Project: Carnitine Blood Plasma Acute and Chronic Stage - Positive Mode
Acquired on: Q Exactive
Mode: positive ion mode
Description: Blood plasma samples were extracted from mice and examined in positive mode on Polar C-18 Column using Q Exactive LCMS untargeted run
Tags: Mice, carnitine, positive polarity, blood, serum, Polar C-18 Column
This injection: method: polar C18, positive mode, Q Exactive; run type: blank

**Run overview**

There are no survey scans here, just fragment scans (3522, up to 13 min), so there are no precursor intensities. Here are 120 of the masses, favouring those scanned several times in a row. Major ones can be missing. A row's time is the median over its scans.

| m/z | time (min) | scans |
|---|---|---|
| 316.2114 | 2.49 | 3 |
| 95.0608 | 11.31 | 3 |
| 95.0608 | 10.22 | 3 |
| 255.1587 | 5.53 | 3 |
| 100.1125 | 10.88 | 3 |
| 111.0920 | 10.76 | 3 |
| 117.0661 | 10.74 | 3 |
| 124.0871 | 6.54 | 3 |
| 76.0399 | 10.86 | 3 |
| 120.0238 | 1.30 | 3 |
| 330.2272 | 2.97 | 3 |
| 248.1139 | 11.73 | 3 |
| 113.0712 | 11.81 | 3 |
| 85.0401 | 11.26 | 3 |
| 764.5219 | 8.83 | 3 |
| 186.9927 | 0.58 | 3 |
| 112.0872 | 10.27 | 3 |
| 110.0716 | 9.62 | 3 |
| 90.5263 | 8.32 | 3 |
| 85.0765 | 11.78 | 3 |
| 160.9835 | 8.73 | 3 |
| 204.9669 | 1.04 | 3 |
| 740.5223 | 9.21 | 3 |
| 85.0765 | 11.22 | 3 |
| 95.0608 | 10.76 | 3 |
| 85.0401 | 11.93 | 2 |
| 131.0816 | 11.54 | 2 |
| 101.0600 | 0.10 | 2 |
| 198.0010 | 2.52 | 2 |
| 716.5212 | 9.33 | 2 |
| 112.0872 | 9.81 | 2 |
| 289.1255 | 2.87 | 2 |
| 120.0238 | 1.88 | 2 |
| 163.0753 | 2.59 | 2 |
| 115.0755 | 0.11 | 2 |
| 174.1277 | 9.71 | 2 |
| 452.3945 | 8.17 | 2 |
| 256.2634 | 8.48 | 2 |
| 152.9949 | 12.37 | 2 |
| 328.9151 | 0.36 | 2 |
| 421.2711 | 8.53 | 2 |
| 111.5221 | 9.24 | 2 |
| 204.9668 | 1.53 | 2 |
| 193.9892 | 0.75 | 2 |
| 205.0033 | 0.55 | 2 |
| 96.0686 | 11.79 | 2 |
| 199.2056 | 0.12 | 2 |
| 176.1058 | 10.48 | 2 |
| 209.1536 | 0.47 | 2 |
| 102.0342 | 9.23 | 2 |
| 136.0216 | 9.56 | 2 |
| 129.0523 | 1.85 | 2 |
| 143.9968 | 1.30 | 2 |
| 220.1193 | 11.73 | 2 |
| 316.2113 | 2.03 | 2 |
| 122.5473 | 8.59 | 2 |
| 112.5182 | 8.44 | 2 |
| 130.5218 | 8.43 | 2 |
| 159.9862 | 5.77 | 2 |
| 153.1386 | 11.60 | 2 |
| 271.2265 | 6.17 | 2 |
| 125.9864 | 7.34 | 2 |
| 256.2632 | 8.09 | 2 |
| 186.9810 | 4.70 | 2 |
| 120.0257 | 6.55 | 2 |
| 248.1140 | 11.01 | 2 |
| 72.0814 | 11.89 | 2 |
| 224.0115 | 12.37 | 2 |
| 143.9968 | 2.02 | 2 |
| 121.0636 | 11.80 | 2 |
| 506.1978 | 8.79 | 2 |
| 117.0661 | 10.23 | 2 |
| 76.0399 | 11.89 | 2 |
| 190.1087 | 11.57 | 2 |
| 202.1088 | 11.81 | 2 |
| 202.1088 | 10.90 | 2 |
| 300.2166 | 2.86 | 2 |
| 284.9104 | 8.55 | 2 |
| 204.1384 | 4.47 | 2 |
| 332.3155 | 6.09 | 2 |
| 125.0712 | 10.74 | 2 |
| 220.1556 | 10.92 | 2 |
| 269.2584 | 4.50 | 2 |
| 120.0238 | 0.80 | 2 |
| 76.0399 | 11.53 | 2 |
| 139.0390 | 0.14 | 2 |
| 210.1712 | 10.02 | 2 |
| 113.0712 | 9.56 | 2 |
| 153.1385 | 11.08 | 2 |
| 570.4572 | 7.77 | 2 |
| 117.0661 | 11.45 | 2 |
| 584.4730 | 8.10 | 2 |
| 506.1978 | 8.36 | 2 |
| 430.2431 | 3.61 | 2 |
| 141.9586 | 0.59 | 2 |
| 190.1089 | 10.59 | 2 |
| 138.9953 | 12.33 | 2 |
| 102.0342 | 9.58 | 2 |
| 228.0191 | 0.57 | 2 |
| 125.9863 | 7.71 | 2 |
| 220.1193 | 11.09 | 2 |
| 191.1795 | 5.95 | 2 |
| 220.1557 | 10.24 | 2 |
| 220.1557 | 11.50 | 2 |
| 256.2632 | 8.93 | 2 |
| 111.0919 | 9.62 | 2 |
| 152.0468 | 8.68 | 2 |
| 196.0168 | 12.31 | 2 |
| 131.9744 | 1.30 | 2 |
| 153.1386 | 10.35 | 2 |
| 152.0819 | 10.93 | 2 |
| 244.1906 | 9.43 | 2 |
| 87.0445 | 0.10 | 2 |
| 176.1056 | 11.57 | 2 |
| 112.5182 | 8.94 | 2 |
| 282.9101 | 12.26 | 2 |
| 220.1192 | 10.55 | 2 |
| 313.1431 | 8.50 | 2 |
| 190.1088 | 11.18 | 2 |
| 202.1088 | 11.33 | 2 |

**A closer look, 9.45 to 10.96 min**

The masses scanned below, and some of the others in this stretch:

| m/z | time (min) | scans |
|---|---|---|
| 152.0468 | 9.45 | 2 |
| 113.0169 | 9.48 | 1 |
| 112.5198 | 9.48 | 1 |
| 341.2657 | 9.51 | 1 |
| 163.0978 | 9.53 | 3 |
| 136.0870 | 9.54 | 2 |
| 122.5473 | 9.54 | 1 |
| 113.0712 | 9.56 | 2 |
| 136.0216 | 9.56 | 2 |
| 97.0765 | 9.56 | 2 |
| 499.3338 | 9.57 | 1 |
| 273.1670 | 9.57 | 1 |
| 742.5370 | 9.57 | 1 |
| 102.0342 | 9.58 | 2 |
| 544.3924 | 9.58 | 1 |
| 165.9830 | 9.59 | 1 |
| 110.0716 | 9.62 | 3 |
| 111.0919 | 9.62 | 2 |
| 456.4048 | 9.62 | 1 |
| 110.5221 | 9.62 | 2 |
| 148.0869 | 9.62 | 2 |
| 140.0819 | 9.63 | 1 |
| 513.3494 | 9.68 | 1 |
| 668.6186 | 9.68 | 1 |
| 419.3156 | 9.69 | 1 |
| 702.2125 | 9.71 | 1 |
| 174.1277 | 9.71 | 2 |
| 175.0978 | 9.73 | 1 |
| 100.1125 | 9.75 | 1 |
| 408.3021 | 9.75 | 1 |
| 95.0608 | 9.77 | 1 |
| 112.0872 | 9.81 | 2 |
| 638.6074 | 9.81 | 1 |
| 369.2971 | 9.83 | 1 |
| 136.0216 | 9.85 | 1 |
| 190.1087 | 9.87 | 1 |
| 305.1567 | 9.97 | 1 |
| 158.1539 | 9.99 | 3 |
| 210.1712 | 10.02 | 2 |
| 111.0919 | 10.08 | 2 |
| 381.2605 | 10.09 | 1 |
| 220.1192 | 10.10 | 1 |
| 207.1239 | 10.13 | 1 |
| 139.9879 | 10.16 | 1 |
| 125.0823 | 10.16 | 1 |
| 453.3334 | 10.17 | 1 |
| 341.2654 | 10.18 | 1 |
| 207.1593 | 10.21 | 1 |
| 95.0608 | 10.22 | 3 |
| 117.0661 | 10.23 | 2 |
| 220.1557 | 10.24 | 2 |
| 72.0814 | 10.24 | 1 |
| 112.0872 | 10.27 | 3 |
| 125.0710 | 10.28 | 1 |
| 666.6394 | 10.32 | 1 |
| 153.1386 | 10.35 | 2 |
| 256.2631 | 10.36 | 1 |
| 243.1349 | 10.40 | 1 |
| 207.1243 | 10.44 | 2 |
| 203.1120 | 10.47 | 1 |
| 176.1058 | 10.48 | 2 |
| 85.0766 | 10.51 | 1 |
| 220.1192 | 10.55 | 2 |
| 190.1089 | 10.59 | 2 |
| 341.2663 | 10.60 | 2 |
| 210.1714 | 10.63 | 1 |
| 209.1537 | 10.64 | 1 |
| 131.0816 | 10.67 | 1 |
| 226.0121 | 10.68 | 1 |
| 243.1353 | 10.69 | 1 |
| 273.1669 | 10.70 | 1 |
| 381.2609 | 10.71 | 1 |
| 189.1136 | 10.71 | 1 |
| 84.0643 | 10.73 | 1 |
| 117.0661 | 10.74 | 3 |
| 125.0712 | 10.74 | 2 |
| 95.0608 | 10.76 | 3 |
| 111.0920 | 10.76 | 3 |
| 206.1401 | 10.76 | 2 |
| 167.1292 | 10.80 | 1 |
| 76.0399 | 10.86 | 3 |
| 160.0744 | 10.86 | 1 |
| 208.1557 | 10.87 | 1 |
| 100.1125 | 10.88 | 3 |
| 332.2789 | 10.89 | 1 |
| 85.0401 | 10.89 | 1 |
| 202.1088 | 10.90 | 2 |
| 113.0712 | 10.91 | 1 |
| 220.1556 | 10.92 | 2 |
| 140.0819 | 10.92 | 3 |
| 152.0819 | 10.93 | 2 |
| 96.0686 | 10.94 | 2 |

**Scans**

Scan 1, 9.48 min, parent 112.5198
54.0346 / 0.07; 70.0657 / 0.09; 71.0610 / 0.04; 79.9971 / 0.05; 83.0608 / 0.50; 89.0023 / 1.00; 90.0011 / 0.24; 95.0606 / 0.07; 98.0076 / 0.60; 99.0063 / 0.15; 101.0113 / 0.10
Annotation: Unknown.

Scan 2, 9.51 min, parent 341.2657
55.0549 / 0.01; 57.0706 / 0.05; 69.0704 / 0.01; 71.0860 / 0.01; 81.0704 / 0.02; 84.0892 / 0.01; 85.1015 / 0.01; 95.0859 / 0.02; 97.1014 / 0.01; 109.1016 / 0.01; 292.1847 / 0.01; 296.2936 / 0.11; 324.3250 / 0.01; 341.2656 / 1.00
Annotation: Fragments with one fitting formula: 109.1016 C8H13+, 97.1014 C7H13+, 95.0859 C7H11+, 85.1015 C6H13+, 81.0704 C6H9+, 71.0860 C5H11+, 69.0704 C5H9+, 57.0706 C4H9+, 55.0549 C4H7+.

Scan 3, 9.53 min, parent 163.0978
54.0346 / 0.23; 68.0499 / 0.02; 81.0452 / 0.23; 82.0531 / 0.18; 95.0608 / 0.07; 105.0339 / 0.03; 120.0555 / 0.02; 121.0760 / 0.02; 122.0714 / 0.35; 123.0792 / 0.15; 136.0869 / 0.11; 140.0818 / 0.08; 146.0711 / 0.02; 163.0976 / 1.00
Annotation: Composition C8H11N4+; not identified further. (p = 1.00).
Peaks:
- 54.0346 C3H4N+
- 68.0499 C4H6N+ loss of C4H5N3
- 81.0452 C4H5N2+ loss of C4H6N2
- 95.0608 C5H7N2+ loss of C3H4N2
- 120.0555 C6H6N3+ loss of C2H5N
- 121.0760 C7H9N2+ loss of CH2N2
- 122.0714 C6H8N3+ loss of C2H3N
- 123.0792 C6H9N3+•
- 136.0869 C7H10N3+ loss of HCN
- 146.0711 C8H8N3+ loss of NH3
- 163.0976 precursor

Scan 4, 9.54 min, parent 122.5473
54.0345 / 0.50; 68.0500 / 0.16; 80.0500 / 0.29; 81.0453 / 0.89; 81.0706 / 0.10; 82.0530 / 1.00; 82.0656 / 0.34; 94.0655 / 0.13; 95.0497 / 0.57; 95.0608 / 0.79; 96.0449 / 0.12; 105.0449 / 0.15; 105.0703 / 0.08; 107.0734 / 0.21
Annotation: No annotation.

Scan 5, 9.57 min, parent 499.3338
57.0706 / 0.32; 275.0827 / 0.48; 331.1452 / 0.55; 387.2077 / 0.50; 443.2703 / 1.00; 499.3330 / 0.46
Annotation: Best ion formula, uncertain: C31H48O3P+. (p = 0.59). Likely class: Benzene and substituted derivatives.
Peaks:
- 57.0706 C4H9+
- 275.0827 C15H16O3P+
- 331.1452 C19H24O3P+
- 387.2077 C23H32O3P+
- 443.2703 C27H40O3P+ loss of C4H8
- 499.3330 precursor

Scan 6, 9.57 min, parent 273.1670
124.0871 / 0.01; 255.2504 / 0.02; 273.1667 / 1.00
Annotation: Composition C12H26NaO5+; not identified further. This ion alone may not settle the call.

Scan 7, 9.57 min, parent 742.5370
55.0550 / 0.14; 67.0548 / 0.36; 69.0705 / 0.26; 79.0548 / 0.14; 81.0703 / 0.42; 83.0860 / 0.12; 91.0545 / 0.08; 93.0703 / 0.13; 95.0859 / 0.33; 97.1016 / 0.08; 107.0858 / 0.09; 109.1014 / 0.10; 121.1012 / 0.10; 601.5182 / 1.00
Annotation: PE 36:3, C41H76NO8P, [M+H]+; phosphatidylethanolamine by its class-specific fragments.
Peaks:
- 55.0550 C4H7+
- 67.0548 C5H7+
- 69.0705 C5H9+
- 79.0548 C6H7+
- 81.0703 C6H9+
- 83.0860 C6H11+
- 91.0545 C7H7+
- 93.0703 C7H9+
- 95.0859 C7H11+
- 97.1016 C7H13+
- 107.0858 C8H11+
- 109.1014 C8H13+
- 121.1012 C9H13+
- 601.5182 C39H69O4+

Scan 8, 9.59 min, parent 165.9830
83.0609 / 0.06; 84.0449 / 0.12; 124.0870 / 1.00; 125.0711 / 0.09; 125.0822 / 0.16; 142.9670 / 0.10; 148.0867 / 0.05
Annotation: No confident match or formula.

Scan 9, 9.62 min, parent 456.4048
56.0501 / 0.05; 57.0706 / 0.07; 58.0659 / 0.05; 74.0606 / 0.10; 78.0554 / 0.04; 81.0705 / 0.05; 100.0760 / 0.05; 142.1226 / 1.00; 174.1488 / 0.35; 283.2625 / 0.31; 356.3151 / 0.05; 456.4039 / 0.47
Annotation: Best ion formula, uncertain: C27H54NO4+. (p = 0.62).
Peaks:
- 56.0501 C3H6N+
- 57.0706 C4H9+
- 58.0659 C3H8N+
- 74.0606 C3H8NO+
- 78.0554 C2H8NO2+
- 81.0705 C6H9+
- 100.0760 C5H10NO+
- 142.1226 C8H16NO+
- 174.1488 C9H20NO2+
- 283.2625 C18H35O2+
- 456.4039 precursor

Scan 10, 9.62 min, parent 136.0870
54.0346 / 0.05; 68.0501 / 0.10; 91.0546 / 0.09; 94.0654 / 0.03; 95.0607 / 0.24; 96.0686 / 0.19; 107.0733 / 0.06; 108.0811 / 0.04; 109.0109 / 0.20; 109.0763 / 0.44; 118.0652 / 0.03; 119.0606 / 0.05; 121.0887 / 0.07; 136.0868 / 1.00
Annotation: Composition C7H10N3+; not identified further. (p = 1.00).
Peaks:
- 54.0346 C3H4N+ loss of C4H6N2
- 68.0501 C4H6N+ loss of C3H4N2
- 94.0654 C6H8N+ loss of CH2N2
- 95.0607 C5H7N2+ loss of C2H3N
- 109.0763 C6H9N2+ loss of HCN
- 119.0606 C7H7N2+ loss of NH3
- 136.0868 precursor

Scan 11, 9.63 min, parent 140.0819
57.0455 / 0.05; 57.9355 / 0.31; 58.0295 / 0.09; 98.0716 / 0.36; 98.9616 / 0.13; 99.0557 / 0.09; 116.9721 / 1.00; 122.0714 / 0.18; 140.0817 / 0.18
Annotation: C6H10N3O+; most likely C6H9N3O as [M+H]+. No structure assigned. Some main peaks are unassigned, so the spectrum may be mixed.

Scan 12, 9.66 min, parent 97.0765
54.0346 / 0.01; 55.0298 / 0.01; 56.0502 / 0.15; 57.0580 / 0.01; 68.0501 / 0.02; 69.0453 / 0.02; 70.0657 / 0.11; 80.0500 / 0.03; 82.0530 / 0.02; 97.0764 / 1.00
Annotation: Composition C5H9N2+; not identified further. (p = 1.00).
Peaks:
- 54.0346 C3H4N+ loss of C2H5N
- 55.0298 C2H3N2+ loss of C3H6
- 56.0502 C3H6N+ loss of C2H3N
- 68.0501 C4H6N+ loss of CH3N
- 69.0453 C3H5N2+ loss of C2H4
- 70.0657 C4H8N+ loss of HCN
- 80.0500 C5H6N+ loss of NH3
- 97.0764 precursor

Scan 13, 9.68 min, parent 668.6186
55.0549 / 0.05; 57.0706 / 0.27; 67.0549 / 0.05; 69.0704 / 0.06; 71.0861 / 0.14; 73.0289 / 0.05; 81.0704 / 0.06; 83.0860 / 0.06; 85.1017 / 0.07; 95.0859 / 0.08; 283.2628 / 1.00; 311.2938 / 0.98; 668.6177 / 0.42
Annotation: Best ion formula, uncertain: C41H82NO5+.
Peaks:
- 55.0549 C4H7+
- 57.0706 C4H9+
- 67.0549 C5H7+
- 69.0704 C5H9+
- 71.0861 C5H11+
- 73.0289 C3H5O2+
- 81.0704 C6H9+
- 83.0860 C6H11+
- 85.1017 C6H13+
- 95.0859 C7H11+
- 283.2628 C18H35O2+
- 311.2938 C20H39O2+
- 668.6177 precursor

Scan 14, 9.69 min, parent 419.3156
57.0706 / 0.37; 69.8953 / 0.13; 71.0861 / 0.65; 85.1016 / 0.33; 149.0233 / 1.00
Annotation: Best formula C26H42O4 as [M+H]+; not identified further.
Peaks:
- 57.0706 C4H9+
- 71.0861 C5H11+
- 85.1016 C6H13+
- 149.0233 C8H5O3+

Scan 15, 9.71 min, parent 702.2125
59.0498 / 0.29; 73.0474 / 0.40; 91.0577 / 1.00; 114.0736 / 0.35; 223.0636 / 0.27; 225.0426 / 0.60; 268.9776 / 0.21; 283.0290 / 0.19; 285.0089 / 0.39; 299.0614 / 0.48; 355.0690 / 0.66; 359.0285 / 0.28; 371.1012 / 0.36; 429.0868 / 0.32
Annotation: Reads as siloxane background ion. (p = 0.95)

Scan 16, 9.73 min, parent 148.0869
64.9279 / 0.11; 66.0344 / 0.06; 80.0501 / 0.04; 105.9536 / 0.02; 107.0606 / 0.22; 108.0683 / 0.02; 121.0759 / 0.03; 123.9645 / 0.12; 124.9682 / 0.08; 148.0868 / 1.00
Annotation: Composition C8H10N3+; not identified further. (p = 1.00).
Peaks:
- 66.0344 C4H4N+ loss of C4H6N2
- 80.0501 C5H6N+ loss of C3H4N2
- 107.0606 C6H7N2+ loss of C2H3N
- 121.0759 C7H9N2+ loss of HCN
- 148.0868 precursor

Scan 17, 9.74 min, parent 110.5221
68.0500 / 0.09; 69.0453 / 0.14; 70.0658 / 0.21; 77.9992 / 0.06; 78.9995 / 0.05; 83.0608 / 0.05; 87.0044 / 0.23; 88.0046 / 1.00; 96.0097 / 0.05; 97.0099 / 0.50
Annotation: Unassigned.

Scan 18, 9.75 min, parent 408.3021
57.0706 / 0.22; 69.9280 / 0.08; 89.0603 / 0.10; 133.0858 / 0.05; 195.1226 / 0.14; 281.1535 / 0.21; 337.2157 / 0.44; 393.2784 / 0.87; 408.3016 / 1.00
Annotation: Fragments with one fitting formula: 89.0603 C4H9O2+, 57.0706 C4H9+.

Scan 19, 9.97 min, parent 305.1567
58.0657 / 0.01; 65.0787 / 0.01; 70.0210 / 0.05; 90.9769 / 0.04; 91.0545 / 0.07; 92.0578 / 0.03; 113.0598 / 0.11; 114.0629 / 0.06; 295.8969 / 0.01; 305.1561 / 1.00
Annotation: Fragments with one fitting formula: 113.0598 C6H9O2+, 91.0545 C7H7+, 58.0657 C3H8N+. Possible markers: 91.0545 (benzyl or tropylium).

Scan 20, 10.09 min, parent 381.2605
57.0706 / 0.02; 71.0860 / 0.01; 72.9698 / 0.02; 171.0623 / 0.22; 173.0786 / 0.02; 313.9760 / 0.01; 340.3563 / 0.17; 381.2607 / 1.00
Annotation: Fragments with one fitting formula: 71.0860 C5H11+, 57.0706 C4H9+.

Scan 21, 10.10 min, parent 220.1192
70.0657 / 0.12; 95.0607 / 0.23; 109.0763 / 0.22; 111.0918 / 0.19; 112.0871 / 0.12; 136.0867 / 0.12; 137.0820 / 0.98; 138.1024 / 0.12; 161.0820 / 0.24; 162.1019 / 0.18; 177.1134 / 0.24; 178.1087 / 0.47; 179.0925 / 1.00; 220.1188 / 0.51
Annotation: Best ion formula, uncertain: C10H14N5O+. This scan alone may not settle the call. (p = 0.86).
Peaks:
- 70.0657 C4H8N+
- 95.0607 C5H7N2+
- 109.0763 C6H9N2+
- 111.0918 C6H11N2+
- 112.0871 C5H10N3+
- 136.0867 C7H10N3+ loss of C3H4N2O
- 137.0820 C6H9N4+ loss of C4H5NO
- 138.1024 C7H12N3+ loss of C3H2N2O
- 161.0820 C8H9N4+ loss of C2H5NO
- 162.1019 C9H12N3+ loss of CH2N2O
- 178.1087 C8H12N5+ loss of C2H2O
- 179.0925 C8H11N4O+ loss of C2H3N
- 220.1188 precursor

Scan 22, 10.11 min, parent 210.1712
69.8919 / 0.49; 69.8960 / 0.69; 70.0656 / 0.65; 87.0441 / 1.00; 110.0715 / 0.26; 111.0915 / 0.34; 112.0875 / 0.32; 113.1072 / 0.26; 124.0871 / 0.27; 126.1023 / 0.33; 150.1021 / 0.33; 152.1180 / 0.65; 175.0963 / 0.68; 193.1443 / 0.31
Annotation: Precursor loses NH3 to 193.1443. Fragments with one fitting formula: 152.1180 C8H14N3+, 126.1023 C6H12N3+, 124.0871 C6H10N3+, 113.1072 C6H13N2+, 111.0915 C6H11N2+, 110.0715 C5H8N3+. Possible markers: 110.0715 (histidine immonium).

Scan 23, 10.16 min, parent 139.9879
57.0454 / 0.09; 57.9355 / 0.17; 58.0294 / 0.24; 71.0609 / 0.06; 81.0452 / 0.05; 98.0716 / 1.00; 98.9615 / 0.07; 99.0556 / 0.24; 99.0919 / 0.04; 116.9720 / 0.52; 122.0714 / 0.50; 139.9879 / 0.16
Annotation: Unknown.

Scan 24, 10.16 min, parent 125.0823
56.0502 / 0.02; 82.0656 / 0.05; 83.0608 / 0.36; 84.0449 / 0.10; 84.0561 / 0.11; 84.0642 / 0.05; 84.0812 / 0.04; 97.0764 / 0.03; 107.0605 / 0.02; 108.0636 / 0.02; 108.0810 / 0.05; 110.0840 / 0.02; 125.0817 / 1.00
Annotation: Ranked ion formulas (unconfirmed): C5H9N4+ 0.64. If right, neutral C5H8N4, [M+H]+. If C5H9N4+: fragments: 84.0561 C3H6N3+, 83.0608 C4H7N2+, 56.0502 C3H6N+.

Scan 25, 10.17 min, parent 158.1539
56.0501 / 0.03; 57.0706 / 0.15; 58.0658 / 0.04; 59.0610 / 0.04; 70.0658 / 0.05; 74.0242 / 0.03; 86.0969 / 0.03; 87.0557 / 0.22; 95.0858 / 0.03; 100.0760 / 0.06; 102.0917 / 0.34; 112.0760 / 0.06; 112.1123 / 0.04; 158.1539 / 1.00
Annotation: C9H20NO+; most likely C9H19NO as [M+H]+. No structure assigned. (p = 0.78).
Peaks:
- 56.0501 C3H6N+
- 57.0706 C4H9+
- 58.0658 C3H8N+
- 70.0658 C4H8N+ loss of C5H12O
- 86.0969 C5H12N+ loss of C4H8O
- 95.0858 C7H11+
- 100.0760 C5H10NO+ loss of C4H10
- 102.0917 C5H12NO+ loss of C4H8
- 112.1123 C7H14N+ loss of C2H6O
- 158.1539 precursor

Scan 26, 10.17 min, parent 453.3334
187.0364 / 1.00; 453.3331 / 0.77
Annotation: Best ion formula, uncertain: C28H46NaO3+. This ion alone may not settle the call. (p = 0.86).
Peaks:
- 187.0364 C9H8NaO3+
- 453.3331 precursor

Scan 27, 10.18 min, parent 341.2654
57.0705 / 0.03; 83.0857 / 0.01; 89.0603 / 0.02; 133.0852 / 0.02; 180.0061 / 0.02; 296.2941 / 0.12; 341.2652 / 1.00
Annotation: Fragments with one fitting formula: 89.0603 C4H9O2+, 83.0857 C6H11+, 57.0705 C4H9+.

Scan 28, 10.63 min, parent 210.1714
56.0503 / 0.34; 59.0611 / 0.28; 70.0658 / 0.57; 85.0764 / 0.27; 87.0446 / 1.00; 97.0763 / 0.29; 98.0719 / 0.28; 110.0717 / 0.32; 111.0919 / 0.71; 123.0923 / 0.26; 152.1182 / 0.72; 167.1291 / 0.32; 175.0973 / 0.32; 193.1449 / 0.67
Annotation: Precursor loses NH3 to 193.1449. Fragments with one fitting formula: 167.1291 C8H15N4+, 152.1182 C8H14N3+, 123.0923 C7H11N2+, 111.0919 C6H11N2+, 110.0717 C5H8N3+, 97.0763 C5H9N2+, 85.0764 C4H9N2+, 59.0611 C2H7N2+. Possible markers: 110.0717 (histidine immonium).

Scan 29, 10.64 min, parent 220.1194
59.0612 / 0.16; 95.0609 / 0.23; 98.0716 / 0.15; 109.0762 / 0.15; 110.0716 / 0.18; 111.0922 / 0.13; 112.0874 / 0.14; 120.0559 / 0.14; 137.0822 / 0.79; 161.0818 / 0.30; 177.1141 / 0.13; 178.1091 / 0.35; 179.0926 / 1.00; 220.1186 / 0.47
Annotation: Best ion formula, uncertain: C10H14N5O+. This scan alone may not settle the call. (p = 0.86).
Peaks:
- 59.0612 C2H7N2+
- 95.0609 C5H7N2+
- 98.0716 C4H8N3+
- 109.0762 C6H9N2+
- 110.0716 C5H8N3+
- 111.0922 C6H11N2+
- 112.0874 C5H10N3+
- 120.0559 C6H6N3+
- 137.0822 C6H9N4+ loss of C4H5NO
- 161.0818 C8H9N4+ loss of C2H5NO
- 178.1091 C8H12N5+ loss of C2H2O
- 179.0926 C8H11N4O+ loss of C2H3N
- 220.1186 precursor

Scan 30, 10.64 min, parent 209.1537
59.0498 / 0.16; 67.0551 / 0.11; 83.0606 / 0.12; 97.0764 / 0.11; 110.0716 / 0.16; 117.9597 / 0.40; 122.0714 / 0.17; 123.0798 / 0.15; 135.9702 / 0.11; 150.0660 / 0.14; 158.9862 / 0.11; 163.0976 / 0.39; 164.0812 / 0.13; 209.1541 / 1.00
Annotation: Fragments with one fitting formula: 67.0551 C5H7+, 59.0498 C3H7O+.

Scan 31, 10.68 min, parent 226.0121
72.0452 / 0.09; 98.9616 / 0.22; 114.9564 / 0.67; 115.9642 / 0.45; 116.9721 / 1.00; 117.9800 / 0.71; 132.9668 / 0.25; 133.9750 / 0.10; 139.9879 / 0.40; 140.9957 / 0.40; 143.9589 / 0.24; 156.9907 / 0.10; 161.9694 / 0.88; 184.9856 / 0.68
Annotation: Reads as inorganic or metal-containing ion. (p = 0.80)

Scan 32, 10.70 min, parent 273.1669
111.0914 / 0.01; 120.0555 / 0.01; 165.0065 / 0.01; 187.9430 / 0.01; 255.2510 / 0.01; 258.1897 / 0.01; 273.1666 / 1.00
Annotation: Composition C12H26NaO5+; not identified further. This ion alone may not settle the call.

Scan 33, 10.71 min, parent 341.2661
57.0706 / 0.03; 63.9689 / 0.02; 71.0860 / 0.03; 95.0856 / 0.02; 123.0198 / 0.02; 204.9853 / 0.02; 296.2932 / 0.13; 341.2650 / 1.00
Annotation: Fragments with one fitting formula: 95.0856 C7H11+, 71.0860 C5H11+, 57.0706 C4H9+.

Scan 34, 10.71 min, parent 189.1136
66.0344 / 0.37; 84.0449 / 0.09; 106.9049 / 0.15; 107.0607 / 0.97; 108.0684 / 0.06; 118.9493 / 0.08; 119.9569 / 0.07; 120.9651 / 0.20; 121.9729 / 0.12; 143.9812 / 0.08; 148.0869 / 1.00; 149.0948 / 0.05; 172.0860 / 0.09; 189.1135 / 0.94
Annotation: Composition C10H13N4+; not identified further. This scan alone may not settle the call. (p = 0.97).
Peaks:
- 66.0344 C4H4N+
- 107.0607 C6H7N2+ loss of C4H6N2
- 148.0869 C8H10N3+ loss of C2H3N
- 189.1135 precursor

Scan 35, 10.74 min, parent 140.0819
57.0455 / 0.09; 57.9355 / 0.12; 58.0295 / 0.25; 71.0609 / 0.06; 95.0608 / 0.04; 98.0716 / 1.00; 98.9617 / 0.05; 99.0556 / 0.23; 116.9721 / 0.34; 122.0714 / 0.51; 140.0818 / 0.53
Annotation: C6H10N3O+; most likely C6H9N3O as [M+H]+. No structure assigned. (p = 0.85).
Peaks:
- 57.0455 C2H5N2+ loss of C4H5NO
- 58.0295 C2H4NO+ loss of C4H6N2
- 71.0609 C3H7N2+ loss of C3H3NO
- 95.0608 C5H7N2+ loss of CH3NO
- 98.0716 C4H8N3+ loss of C2H2O
- 99.0556 C4H7N2O+ loss of C2H3N
- 122.0714 C6H8N3+ loss of H2O
- 140.0818 precursor

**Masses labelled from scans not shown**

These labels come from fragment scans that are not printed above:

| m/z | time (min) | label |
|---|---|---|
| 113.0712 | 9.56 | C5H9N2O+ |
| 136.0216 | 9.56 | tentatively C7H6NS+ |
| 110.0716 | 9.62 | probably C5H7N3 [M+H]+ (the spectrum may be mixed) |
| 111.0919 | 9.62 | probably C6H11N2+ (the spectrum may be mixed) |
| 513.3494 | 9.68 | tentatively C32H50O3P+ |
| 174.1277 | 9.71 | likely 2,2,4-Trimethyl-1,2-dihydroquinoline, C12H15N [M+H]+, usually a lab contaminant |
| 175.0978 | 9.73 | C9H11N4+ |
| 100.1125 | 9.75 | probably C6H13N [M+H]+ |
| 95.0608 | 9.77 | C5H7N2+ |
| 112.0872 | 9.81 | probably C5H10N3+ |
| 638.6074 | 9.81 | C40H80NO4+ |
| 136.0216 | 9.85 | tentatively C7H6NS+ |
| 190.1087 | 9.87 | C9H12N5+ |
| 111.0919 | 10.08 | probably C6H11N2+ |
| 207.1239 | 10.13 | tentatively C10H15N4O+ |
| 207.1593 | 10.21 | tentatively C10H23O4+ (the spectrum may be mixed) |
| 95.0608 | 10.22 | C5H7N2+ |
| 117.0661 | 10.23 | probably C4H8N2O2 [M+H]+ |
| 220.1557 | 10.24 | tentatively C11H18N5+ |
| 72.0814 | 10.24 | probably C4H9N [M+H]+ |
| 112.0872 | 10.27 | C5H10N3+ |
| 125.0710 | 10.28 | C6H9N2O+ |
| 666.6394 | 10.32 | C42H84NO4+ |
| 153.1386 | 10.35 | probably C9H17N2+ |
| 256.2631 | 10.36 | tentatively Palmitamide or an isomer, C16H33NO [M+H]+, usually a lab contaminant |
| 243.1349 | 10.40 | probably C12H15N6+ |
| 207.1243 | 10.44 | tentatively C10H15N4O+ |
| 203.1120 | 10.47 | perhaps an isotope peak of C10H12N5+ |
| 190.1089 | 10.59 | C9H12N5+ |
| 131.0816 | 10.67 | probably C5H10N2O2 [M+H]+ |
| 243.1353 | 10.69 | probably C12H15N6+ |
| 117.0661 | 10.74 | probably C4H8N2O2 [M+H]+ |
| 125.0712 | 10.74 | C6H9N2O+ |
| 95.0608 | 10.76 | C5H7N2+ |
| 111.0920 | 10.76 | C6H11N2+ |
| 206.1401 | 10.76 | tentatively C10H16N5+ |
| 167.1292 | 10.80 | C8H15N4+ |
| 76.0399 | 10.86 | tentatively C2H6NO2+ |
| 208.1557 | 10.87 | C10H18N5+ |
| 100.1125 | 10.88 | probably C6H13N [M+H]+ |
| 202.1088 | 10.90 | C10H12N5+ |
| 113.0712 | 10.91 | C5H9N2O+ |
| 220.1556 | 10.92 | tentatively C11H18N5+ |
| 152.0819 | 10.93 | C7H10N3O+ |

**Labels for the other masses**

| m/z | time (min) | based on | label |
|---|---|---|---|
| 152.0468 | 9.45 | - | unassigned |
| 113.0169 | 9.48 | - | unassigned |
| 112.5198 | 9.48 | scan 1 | unassigned |
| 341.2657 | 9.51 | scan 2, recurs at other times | unassigned (perhaps background, or a peak's tail) |
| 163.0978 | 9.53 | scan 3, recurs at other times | C8H11N4+ (perhaps background, or a peak's tail) |
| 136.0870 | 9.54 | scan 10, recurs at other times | C7H10N3+ (perhaps background, or a peak's tail) |
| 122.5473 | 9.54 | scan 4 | unassigned |
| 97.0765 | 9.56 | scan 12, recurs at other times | C5H9N2+ (perhaps background, or a peak's tail) |
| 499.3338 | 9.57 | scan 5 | tentatively C31H48O3P+ |
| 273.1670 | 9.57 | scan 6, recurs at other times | probably C12H26NaO5+ (perhaps background, or a peak's tail) |
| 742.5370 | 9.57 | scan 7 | PE 36:3, C41H76NO8P [M+H]+ |
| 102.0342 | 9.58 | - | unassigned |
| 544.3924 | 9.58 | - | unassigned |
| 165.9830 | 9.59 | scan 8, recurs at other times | unassigned (perhaps background, or a peak's tail) |
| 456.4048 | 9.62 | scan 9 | tentatively C27H54NO4+ |
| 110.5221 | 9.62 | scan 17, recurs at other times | unassigned (perhaps background, or a peak's tail) |
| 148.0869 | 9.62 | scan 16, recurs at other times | C8H10N3+ (perhaps background, or a peak's tail) |
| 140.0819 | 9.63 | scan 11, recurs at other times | probably C6H9N3O [M+H]+ (the spectrum may be mixed) (perhaps background, or a peak's tail) |
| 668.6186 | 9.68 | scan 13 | tentatively C41H82NO5+ |
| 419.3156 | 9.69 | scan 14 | probably C26H42O4 [M+H]+ |
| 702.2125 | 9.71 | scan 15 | probably a siloxane background ion |
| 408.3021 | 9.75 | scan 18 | unassigned |
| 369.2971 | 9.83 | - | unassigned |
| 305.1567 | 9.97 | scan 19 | unassigned |
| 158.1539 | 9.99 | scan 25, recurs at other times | probably C9H19NO [M+H]+ (perhaps background, or a peak's tail) |
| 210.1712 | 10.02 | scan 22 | unassigned |
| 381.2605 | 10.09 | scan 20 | unassigned |
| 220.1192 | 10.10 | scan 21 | tentatively C10H14N5O+ |
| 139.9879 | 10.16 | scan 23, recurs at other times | unassigned (perhaps background, or a peak's tail) |
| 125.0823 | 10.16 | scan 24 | unassigned |
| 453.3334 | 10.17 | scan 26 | tentatively C28H46NaO3+ |
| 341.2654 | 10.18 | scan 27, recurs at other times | unassigned (perhaps background, or a peak's tail) |
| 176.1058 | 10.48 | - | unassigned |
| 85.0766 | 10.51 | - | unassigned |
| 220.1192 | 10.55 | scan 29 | tentatively C10H14N5O+ |
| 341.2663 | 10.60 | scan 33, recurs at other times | unassigned (perhaps background, or a peak's tail) |
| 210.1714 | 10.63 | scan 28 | unassigned |
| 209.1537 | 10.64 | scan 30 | unassigned |
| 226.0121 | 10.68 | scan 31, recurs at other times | probably an inorganic or metal-containing ion (perhaps background, or a peak's tail) |
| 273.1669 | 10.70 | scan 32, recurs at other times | probably C12H26NaO5+ (perhaps background, or a peak's tail) |
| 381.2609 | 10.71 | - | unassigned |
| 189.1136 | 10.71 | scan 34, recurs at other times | probably C10H13N4+ (perhaps background, or a peak's tail) |
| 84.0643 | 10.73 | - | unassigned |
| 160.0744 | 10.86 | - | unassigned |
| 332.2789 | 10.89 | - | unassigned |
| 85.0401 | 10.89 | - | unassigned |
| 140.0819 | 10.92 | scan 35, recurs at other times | probably C6H9N3O [M+H]+ (perhaps background, or a peak's tail) |
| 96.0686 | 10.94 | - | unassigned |